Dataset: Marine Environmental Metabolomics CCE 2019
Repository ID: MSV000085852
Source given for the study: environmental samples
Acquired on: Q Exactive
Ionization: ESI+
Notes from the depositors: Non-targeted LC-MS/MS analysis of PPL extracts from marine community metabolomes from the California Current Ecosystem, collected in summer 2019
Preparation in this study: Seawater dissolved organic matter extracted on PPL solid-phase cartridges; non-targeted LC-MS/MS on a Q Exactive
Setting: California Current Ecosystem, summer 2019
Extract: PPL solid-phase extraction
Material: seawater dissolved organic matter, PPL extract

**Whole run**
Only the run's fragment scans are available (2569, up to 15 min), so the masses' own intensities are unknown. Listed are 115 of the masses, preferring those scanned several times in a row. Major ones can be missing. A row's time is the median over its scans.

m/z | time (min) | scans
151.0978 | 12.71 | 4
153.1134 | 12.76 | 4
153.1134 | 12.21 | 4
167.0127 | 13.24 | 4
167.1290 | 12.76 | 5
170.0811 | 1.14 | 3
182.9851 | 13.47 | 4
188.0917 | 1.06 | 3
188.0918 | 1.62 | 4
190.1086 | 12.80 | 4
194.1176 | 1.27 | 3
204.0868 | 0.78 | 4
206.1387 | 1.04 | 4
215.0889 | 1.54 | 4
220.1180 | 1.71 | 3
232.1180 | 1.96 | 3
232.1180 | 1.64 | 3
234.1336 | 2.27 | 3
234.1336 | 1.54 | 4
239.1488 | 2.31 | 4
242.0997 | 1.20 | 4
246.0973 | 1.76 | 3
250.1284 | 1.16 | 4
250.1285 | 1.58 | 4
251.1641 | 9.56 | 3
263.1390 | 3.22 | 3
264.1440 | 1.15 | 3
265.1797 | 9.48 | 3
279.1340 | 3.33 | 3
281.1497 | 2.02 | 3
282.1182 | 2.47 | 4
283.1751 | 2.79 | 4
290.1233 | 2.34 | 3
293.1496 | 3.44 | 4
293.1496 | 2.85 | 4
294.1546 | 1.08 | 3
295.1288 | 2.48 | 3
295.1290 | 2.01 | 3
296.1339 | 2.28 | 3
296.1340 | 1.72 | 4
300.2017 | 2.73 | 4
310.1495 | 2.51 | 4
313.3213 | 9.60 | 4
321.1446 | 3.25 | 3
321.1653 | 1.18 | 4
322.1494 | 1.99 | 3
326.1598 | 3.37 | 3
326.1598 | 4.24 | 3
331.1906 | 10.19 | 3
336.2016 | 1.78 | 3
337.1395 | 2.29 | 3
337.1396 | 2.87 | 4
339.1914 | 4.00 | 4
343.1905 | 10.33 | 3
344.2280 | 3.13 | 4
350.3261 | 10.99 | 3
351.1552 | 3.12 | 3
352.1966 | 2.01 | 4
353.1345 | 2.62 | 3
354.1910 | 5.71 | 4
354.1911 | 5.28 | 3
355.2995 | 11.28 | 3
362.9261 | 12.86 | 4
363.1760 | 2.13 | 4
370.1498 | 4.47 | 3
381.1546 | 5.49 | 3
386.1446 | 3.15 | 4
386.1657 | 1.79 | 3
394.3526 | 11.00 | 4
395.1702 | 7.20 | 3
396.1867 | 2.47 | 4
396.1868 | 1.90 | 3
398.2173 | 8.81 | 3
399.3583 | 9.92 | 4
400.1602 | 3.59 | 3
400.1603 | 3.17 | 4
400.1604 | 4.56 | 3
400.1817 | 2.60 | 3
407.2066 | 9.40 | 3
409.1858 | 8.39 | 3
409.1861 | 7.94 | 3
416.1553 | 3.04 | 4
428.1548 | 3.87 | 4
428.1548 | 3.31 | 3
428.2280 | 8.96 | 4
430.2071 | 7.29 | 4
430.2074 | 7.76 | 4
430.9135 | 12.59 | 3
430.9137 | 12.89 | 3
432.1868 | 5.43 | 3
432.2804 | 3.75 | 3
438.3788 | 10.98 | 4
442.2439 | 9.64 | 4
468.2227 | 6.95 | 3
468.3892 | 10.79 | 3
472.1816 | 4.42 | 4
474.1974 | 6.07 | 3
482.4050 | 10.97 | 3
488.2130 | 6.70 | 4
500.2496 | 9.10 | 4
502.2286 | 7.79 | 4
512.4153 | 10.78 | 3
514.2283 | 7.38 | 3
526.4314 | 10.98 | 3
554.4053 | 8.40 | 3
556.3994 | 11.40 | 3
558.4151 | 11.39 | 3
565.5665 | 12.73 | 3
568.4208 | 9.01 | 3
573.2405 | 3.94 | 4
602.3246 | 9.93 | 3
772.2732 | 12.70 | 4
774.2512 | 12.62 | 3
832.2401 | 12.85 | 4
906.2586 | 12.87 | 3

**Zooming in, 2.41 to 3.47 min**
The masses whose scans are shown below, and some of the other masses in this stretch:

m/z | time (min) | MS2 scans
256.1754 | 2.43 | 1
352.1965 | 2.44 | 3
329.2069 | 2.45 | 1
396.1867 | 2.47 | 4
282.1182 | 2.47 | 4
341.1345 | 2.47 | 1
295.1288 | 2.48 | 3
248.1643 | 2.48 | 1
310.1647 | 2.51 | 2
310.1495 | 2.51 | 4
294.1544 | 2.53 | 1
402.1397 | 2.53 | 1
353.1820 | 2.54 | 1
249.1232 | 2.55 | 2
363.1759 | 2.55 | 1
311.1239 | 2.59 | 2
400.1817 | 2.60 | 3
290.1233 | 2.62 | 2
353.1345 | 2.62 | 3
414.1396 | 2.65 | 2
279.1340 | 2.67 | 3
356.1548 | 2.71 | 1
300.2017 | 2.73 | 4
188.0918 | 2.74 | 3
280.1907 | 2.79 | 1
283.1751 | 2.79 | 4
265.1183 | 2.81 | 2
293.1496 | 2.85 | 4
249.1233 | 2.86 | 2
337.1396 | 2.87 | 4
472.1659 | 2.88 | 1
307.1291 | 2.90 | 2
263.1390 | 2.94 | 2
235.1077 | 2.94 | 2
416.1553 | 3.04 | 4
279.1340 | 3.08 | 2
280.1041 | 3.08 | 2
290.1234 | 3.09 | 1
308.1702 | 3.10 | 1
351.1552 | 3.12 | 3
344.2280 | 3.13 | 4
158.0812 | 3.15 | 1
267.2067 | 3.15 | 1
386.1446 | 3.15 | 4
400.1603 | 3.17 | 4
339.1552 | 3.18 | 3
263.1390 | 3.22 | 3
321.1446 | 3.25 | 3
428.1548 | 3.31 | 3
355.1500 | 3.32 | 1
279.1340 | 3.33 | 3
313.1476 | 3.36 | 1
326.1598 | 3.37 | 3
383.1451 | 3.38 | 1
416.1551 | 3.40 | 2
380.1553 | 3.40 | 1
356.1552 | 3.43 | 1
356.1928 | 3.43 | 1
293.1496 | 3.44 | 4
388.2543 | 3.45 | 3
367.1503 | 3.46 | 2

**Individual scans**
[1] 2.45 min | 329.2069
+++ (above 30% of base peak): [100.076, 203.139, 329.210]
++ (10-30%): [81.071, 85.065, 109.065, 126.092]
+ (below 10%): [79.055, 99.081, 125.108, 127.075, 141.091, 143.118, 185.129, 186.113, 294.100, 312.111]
Tentative composition C16H29N2O5+.
Peaks:
329.210 precursor
203.139 C9H19N2O3+ (loss of C7H10O2)
186.113 C9H16NO3+ (loss of C7H13NO2)
185.129 C9H17N2O2+ (loss of C7H12O3)
143.118 C7H15N2O+ (loss of C9H14O4)
141.091 C8H13O2+ (loss of C8H16N2O3)
127.075 C7H11O2+
126.092 C7H12NO+
125.108 C7H13N2+
109.065 C7H9O+
100.076 C5H10NO+
85.065 C5H9O+
81.071 C6H9+

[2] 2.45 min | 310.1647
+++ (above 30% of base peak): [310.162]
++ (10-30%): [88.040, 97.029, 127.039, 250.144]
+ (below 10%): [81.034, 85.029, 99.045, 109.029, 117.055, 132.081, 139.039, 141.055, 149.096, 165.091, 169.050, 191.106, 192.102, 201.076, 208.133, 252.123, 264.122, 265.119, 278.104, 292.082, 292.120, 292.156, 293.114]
Neutral losses: C2H4O2 to 250.144. Candidate ion formulas, none certain: C16H24NO5+ 0.87. Under C16H24NO5+: fragments: 292.156 C16H22NO4+, 250.144 C14H20NO3+, 208.133 C12H18NO2+, 201.076 C9H13O5+, 192.102 C11H14NO2+, 191.106 C12H15O2+, 169.050 C8H9O4+, 165.091 C10H13O2+, 149.096 C10H13O+, 141.055 C7H9O3+, 139.039 C7H7O3+, 132.081 C9H10N+, 127.039 C6H7O3+, 117.055 C5H9O3+, 109.029 C6H5O2+, 99.045 C5H7O2+, 97.029 C5H5O2+, 88.040 C3H6NO2+, 85.029 C4H5O2+, 81.034 C5H5O+. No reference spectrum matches.

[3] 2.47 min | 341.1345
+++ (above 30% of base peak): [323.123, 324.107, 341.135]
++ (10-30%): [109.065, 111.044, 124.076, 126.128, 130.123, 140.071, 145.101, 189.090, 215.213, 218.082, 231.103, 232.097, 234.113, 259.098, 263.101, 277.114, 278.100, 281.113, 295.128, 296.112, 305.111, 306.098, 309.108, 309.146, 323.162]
Tentative composition C15H21N2O7+. This scan alone may not settle the call.

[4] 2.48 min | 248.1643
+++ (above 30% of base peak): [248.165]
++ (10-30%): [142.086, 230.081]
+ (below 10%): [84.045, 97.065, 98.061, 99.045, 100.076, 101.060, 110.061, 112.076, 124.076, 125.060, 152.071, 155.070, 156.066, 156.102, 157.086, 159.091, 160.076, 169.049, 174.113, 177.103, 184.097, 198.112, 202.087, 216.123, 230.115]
Tentative composition C15H22NO2+.
Peaks:
248.165 precursor
160.076 C10H10NO+ (loss of C5H12O)
156.102 C8H14NO2+ (loss of C7H8)
152.071 C8H10NO2+ (loss of C7H12)
142.086 C7H12NO2+ (loss of C8H10)
125.060 C7H9O2+ (loss of C8H13N)
124.076 C7H10NO+ (loss of C8H12O)
112.076 C6H10NO+ (loss of C9H12O)
110.061 C6H8NO+ (loss of C9H14O)
101.060 C5H9O2+ (loss of C10H13N)
100.076 C5H10NO+ (loss of C10H12O)
99.045 C5H7O2+ (loss of C10H15N)
98.061 C5H8NO+ (loss of C10H14O)
97.065 C6H9O+ (loss of C9H13NO)
84.045 C4H6NO+ (loss of C11H16O)

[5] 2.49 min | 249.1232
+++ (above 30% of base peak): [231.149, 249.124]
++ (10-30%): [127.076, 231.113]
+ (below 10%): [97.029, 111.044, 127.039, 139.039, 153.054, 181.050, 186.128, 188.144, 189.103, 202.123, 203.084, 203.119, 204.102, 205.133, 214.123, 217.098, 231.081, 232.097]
The ion is C13H17N2O3+.

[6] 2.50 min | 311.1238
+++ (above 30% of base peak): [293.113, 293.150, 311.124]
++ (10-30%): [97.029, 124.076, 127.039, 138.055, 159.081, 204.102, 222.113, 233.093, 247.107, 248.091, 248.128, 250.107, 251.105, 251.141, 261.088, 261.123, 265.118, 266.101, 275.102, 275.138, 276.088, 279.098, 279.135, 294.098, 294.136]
Likely formula C14H18N2O6 ([M+H]+, ion C14H19N2O6+).
Peaks:
311.124 precursor
294.098 C14H16NO6+ (loss of NH3)
293.113 C14H17N2O5+ (loss of H2O)
279.098 C13H15N2O5+ (loss of CH4O)
276.088 C14H14NO5+ (loss of H2O + NH3)
265.118 C13H17N2O4+ (loss of CH2O2)
261.088 C13H13N2O4+
233.093 C12H13N2O3+ (loss of C2H6O3)
222.113 C12H16NO3+ (loss of C2H3NO3)
204.102 C12H14NO2+ (loss of C2H5NO4)
159.081 C11H11O+ (loss of C3H8N2O5)
138.055 C7H8NO2+ (loss of C7H11NO4)
127.039 C6H7O3+ (loss of C8H12N2O3)
124.076 C7H10NO+ (loss of C7H9NO5)
97.029 C5H5O2+

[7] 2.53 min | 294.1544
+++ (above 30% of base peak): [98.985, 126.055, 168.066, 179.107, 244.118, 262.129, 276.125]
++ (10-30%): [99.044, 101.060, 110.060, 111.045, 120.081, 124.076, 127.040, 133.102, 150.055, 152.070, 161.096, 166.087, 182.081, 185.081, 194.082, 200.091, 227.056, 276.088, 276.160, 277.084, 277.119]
Likely formula C12H23NO7 ([M+H]+, ion C12H24NO7+). Likely class: Organooxygen compounds.
Peaks:
262.129 C11H20NO6+ (loss of CH4O)
244.118 C11H18NO5+
194.082 C10H12NO3+
185.081 C9H13O4+
182.081 C9H12NO3+
179.107 C11H15O2+
166.087 C9H12NO2+
161.096 C11H13O+
152.070 C8H10NO2+
150.055 C8H8NO2+
133.102 C10H13+
127.040 C6H7O3+
126.055 C6H8NO2+
124.076 C7H10NO+
120.081 C8H10N+
111.045 C6H7O2+
110.060 C6H8NO+
101.060 C5H9O2+ (loss of C7H15NO5)
99.044 C5H7O2+ (loss of C7H17NO5)

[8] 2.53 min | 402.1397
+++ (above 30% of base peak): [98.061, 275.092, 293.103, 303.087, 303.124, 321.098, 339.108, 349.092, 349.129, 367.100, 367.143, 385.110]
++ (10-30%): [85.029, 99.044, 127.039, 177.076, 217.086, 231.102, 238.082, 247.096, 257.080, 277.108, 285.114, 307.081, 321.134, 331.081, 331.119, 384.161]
The ion is C17H24NO10+.
Peaks:
349.092 C17H17O8+ (loss of 2 H2O + NH3)
339.108 C16H19O8+ (loss of CH5NO2)
331.081 C17H15O7+
321.098 C16H17O7+
307.081 C15H15O7+
303.087 C16H15O6+
293.103 C15H17O6+ (loss of C2H7NO4)
277.108 C15H17O5+ (loss of C2H7NO5)
275.092 C15H15O5+
231.102 C14H15O3+ (loss of C3H9NO7)
217.086 C13H13O3+ (loss of C4H11NO7)
177.076 C7H13O5+
127.039 C6H7O3+
99.044 C5H7O2+
85.029 C4H5O2+

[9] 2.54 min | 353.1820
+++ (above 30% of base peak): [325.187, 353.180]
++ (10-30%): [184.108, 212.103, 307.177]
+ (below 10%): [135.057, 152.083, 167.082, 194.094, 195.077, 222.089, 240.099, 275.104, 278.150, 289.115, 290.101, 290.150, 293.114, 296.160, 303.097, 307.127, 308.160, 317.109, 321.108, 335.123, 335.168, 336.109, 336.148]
Neutral losses: CO to 325.187, CH3NO to 308.160, CH2O2 to 307.177. Candidate ion formulas, none certain: C16H25N4O5+ 0.89. If right, neutral C16H24N4O5, [M+H]+. Under C16H25N4O5+: peaks explained: 325.187 C15H25N4O4+, 308.160 C15H22N3O4+, 307.177 C15H23N4O3+, 293.114 C14H17N2O5+, 290.150 C15H20N3O3+, 278.150 C14H20N3O3+, 275.104 C14H15N2O4+, 240.099 C10H14N3O4+, 222.089 C10H12N3O3+, 212.103 C9H14N3O3+, 195.077 C9H11N2O3+, 194.094 C9H12N3O2+, 184.108 C8H14N3O2+, 167.082 C8H11N2O2+. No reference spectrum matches.

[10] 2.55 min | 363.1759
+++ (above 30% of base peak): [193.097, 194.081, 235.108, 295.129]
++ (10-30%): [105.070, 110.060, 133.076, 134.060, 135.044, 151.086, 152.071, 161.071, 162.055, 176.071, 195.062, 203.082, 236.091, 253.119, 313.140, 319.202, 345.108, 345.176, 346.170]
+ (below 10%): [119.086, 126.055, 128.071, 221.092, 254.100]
Likely formula C15H26N2O8 ([M+H]+, ion C15H27N2O8+).
Peaks:
313.140 C14H21N2O6+
295.129 C14H19N2O5+
253.119 C12H17N2O4+
235.108 C12H15N2O3+
195.062 C5H11N2O6+ (loss of C10H16O2)
194.081 C10H12NO3+
193.097 C10H13N2O2+
176.071 C10H10NO2+
162.055 C9H8NO2+
161.071 C9H9N2O+
152.071 C8H10NO2+
151.086 C8H11N2O+
135.044 C8H7O2+
134.060 C8H8NO+
133.076 C8H9N2+
128.071 C6H10NO2+
126.055 C6H8NO2+
119.086 C9H11+
110.060 C6H8NO+
105.070 C8H9+
Structure candidates for C15H26N2O8 [M+H]+, most likely first:
COC(=O)C1(OC)CC(O)C(NC(C)=O)C(C(NC(C)=O)C(C)O)O1 (in silico) (0.13)
something else (0.87)

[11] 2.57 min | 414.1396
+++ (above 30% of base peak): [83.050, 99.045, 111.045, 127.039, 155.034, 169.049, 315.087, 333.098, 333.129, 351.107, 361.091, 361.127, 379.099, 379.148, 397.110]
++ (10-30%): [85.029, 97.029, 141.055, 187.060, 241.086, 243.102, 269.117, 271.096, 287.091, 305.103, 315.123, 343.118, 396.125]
Likely formula C18H20O10 ([M+NH4]+, ion C18H24NO10+).
Peaks:
351.107 C17H19O8+ (loss of CH5NO2)
333.098 C17H17O7+
315.087 C17H15O6+
305.103 C16H17O6+ (loss of C2H7NO4)
287.091 C16H15O5+
271.096 C16H15O4+
269.117 C17H17O3+
243.102 C15H15O3+ (loss of C3H9NO7)
241.086 C15H13O3+
187.060 C8H11O5+
169.049 C8H9O4+
155.034 C7H7O4+
141.055 C7H9O3+
127.039 C6H7O3+
111.045 C6H7O2+
99.045 C5H7O2+
97.029 C5H5O2+
85.029 C4H5O2+
83.050 C5H7O+

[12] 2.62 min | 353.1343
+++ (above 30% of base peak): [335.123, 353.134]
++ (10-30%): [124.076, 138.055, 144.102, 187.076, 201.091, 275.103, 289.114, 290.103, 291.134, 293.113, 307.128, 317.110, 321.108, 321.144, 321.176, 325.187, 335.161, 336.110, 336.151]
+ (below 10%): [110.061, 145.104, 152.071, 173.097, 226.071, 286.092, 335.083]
Tentative composition C16H21N2O7+.
Peaks:
353.134 precursor
336.110 C16H18NO7+ (loss of NH3)
321.108 C15H17N2O6+ (loss of CH4O)
293.113 C14H17N2O5+ (loss of C2H4O2)
291.134 C15H19N2O4+ (loss of CH2O3)
290.103 C15H16NO5+ (loss of CH5NO2)
286.092 C12H16NO7+ (loss of C4H5N)
275.103 C14H15N2O4+ (loss of C2H6O3)
226.071 C10H12NO5+ (loss of C6H9NO2)
201.091 C13H13O2+ (loss of C3H8N2O5)
187.076 C12H11O2+ (loss of C4H10N2O5)
173.097 C12H13O+ (loss of C4H8N2O6)
152.071 C8H10NO2+
144.102 C7H14NO2+
138.055 C7H8NO2+
124.076 C7H10NO+
110.061 C6H8NO+

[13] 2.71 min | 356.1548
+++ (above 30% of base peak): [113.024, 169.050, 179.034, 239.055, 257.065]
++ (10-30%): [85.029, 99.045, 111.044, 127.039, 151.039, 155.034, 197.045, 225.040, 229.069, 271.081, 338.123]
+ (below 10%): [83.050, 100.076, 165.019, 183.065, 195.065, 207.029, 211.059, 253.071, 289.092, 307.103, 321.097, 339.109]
Likely formula C13H22O10 ([M+NH4]+, ion C13H26NO10+).
Peaks:
307.103 C12H19O9+
289.092 C12H17O8+
271.081 C12H15O7+
253.071 C12H13O6+
239.055 C11H11O6+
225.040 C10H9O6+
195.065 C10H11O4+
183.065 C9H11O4+
179.034 C9H7O4+
169.050 C8H9O4+
165.019 C8H5O4+
155.034 C7H7O4+
151.039 C8H7O3+
127.039 C6H7O3+
113.024 C5H5O3+
111.044 C6H7O2+
99.045 C5H7O2+
85.029 C4H5O2+
83.050 C5H7O+

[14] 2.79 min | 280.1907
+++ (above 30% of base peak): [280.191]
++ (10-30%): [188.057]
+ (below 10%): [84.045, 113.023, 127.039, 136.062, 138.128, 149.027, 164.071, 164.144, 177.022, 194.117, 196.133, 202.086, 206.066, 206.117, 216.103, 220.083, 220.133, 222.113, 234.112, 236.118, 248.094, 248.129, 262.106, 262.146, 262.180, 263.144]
Tentative composition C16H26NO3+.

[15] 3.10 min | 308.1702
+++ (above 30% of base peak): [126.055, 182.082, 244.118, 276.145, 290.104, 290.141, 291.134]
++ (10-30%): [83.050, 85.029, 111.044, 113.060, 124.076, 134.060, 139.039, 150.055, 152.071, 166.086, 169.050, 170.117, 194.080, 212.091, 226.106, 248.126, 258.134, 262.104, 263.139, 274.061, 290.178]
Tentative composition C13H26NO7+. Another ion of the same compound would help confirm this.
Peaks:
276.145 C12H22NO6+ (loss of CH4O)
258.134 C12H20NO5+
244.118 C11H18NO5+
170.117 C9H16NO2+ (loss of C4H10O5)
169.050 C8H9O4+
166.086 C9H12NO2+
152.071 C8H10NO2+
150.055 C8H8NO2+
139.039 C7H7O3+
134.060 C8H8NO+
126.055 C6H8NO2+
124.076 C7H10NO+
113.060 C6H9O2+ (loss of C7H17NO5)
111.044 C6H7O2+
85.029 C4H5O2+
83.050 C5H7O+

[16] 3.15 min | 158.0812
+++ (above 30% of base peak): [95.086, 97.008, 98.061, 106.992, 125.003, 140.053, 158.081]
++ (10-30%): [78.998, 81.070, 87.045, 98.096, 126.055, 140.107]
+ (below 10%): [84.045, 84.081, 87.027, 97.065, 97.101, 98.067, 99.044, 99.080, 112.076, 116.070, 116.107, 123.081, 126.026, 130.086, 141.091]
The ion is C7H12NO3+.

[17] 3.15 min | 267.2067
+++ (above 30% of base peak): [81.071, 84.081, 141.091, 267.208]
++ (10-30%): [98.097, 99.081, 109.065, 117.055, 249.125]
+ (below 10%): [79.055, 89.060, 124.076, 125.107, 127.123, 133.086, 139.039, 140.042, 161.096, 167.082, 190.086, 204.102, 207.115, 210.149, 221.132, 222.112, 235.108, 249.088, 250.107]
Candidate ion formulas, none certain: C15H27N2O2+ 0.55. Under C15H27N2O2+: fragment formulas: 210.149 C12H20NO2+, 141.091 C8H13O2+, 127.123 C7H15N2+, 125.107 C7H13N2+, 109.065 C7H9O+, 99.081 C6H11O+, 98.097 C6H12N+, 84.081 C5H10N+, 81.071 C6H9+. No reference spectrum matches.

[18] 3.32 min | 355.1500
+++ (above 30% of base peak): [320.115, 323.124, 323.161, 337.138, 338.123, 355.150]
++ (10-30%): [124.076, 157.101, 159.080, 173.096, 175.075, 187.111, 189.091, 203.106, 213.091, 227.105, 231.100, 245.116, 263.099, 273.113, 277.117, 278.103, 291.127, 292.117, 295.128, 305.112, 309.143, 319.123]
The ion is C16H23N2O7+. Another ion of the same compound would help confirm this.
Peaks:
355.150 precursor
338.123 C16H20NO7+ (loss of NH3)
323.124 C15H19N2O6+ (loss of CH4O)
320.115 C16H18NO6+ (loss of H2O + NH3)
278.103 C14H16NO5+ (loss of C2H7NO2)
203.106 C13H15O2+ (loss of C3H8N2O5)
189.091 C12H13O2+ (loss of C4H10N2O5)
175.075 C11H11O2+ (loss of C5H12N2O5)
173.096 C12H13O+ (loss of C4H10N2O6)
159.080 C11H11O+ (loss of C5H12N2O6)
157.101 C12H13+ (loss of C4H10N2O7)
124.076 C7H10NO+

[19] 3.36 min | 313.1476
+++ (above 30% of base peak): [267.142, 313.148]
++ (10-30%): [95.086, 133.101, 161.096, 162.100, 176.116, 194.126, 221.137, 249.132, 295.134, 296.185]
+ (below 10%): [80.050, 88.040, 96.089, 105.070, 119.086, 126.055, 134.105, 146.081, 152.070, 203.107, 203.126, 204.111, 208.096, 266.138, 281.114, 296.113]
Tentative composition C15H22NO6+. What was isolated is the M+1 isotope of that ion.

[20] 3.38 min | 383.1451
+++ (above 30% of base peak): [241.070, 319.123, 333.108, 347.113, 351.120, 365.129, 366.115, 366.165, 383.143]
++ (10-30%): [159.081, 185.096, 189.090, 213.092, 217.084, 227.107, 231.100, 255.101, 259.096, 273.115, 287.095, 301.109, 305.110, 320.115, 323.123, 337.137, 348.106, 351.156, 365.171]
Neutral losses: CH4O to 351.120. No confident formula. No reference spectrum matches.

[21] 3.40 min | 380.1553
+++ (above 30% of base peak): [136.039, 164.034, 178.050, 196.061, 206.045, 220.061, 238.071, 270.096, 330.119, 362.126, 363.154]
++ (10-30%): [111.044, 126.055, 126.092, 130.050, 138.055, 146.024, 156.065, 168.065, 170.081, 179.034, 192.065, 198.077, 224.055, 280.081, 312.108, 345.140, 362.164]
By mass alone: 138.055 C7H8NO2+, 130.050 C5H8NO3+, 126.092 C7H12NO+, 126.055 C6H8NO2+, 111.044 C6H7O2+. No confident formula. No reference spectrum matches.

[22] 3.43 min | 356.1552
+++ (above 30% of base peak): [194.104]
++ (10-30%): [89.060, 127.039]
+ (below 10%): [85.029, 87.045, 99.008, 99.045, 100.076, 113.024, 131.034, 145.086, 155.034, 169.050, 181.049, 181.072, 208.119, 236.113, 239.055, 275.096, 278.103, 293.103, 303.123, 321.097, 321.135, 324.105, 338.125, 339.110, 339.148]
Tentative composition C13H26NO10+. This scan alone may not settle the call.
Peaks:
239.055 C11H11O6+
236.113 C9H18NO6+ (loss of C4H8O4)
194.104 C7H16NO5+ (loss of C6H10O5)
181.072 C6H13O6+ (loss of C7H13NO4)
145.086 C7H13O3+
127.039 C6H7O3+
99.045 C5H7O2+
89.060 C4H9O2+

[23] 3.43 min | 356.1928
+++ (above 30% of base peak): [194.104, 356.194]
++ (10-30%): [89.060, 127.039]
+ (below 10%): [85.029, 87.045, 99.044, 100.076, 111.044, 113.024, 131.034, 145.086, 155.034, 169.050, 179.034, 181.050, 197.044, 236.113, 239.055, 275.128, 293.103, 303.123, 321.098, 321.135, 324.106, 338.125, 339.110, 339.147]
By mass alone: 127.039 C6H7O3+, 100.076 C5H10NO+, 89.060 C4H9O2+. No confident formula. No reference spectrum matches.

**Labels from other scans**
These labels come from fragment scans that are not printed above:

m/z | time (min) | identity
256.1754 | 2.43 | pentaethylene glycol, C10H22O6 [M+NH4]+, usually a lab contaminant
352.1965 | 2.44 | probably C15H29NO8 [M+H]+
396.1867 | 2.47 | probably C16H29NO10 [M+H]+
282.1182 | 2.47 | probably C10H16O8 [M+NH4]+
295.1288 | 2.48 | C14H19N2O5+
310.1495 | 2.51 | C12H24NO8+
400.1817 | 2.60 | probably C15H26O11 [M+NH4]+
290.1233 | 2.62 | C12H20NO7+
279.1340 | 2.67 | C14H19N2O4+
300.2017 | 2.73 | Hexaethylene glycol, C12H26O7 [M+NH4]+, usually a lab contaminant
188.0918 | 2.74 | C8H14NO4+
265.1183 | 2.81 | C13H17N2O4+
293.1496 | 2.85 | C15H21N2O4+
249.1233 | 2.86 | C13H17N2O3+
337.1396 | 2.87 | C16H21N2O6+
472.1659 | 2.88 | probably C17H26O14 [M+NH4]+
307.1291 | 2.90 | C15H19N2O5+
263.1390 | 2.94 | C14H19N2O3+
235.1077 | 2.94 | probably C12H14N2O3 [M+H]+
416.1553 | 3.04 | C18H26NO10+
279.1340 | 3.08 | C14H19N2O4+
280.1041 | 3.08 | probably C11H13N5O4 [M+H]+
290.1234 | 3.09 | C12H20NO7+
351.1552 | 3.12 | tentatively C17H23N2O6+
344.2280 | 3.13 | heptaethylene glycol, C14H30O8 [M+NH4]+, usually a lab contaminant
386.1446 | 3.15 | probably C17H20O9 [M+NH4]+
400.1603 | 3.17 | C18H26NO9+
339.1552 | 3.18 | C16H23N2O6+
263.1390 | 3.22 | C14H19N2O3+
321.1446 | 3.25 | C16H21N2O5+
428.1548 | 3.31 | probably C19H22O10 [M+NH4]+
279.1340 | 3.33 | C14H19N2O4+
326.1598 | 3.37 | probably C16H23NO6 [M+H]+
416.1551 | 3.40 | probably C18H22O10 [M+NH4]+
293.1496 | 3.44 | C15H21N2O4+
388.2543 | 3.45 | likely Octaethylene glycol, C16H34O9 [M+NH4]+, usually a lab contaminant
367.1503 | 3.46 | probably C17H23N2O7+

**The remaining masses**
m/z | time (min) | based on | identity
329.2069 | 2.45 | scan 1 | tentatively C16H29N2O5+
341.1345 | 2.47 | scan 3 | tentatively C15H21N2O7+
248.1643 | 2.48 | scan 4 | tentatively C15H22NO2+
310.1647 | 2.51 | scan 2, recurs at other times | unknown (perhaps background, or a peak's tail)
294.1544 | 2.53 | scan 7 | probably C12H23NO7 [M+H]+
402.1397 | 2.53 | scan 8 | C17H24NO10+
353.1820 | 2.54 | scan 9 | unknown
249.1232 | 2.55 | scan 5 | probably C13H17N2O3+
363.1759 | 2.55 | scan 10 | probably C15H26N2O8 [M+H]+
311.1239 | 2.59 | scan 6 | probably C14H18N2O6 [M+H]+
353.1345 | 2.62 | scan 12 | tentatively C16H21N2O7+
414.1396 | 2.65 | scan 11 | probably C18H20O10 [M+NH4]+
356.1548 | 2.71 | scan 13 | probably C13H22O10 [M+NH4]+
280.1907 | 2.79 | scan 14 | tentatively C16H26NO3+
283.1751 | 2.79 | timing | probably [M+H]+ of the molecule that gives 300.2017 (Hexaethylene glycol), usually a lab contaminant
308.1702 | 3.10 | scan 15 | tentatively C13H26NO7+
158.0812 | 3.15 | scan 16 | probably C7H12NO3+
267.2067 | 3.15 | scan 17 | unknown
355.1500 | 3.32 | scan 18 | probably C16H23N2O7+
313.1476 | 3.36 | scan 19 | perhaps an isotope peak of C15H22NO6+
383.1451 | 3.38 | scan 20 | unknown
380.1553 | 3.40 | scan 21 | unknown
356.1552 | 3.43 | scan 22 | tentatively C13H26NO10+
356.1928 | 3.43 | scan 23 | unknown

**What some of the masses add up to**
- At 2.73 min, 2 masses probably come from one molecule, Hexaethylene glycol (C12H26O7), usually a lab contaminant: 300.2017 [M+NH4]+ and 283.1751 [M+H]+.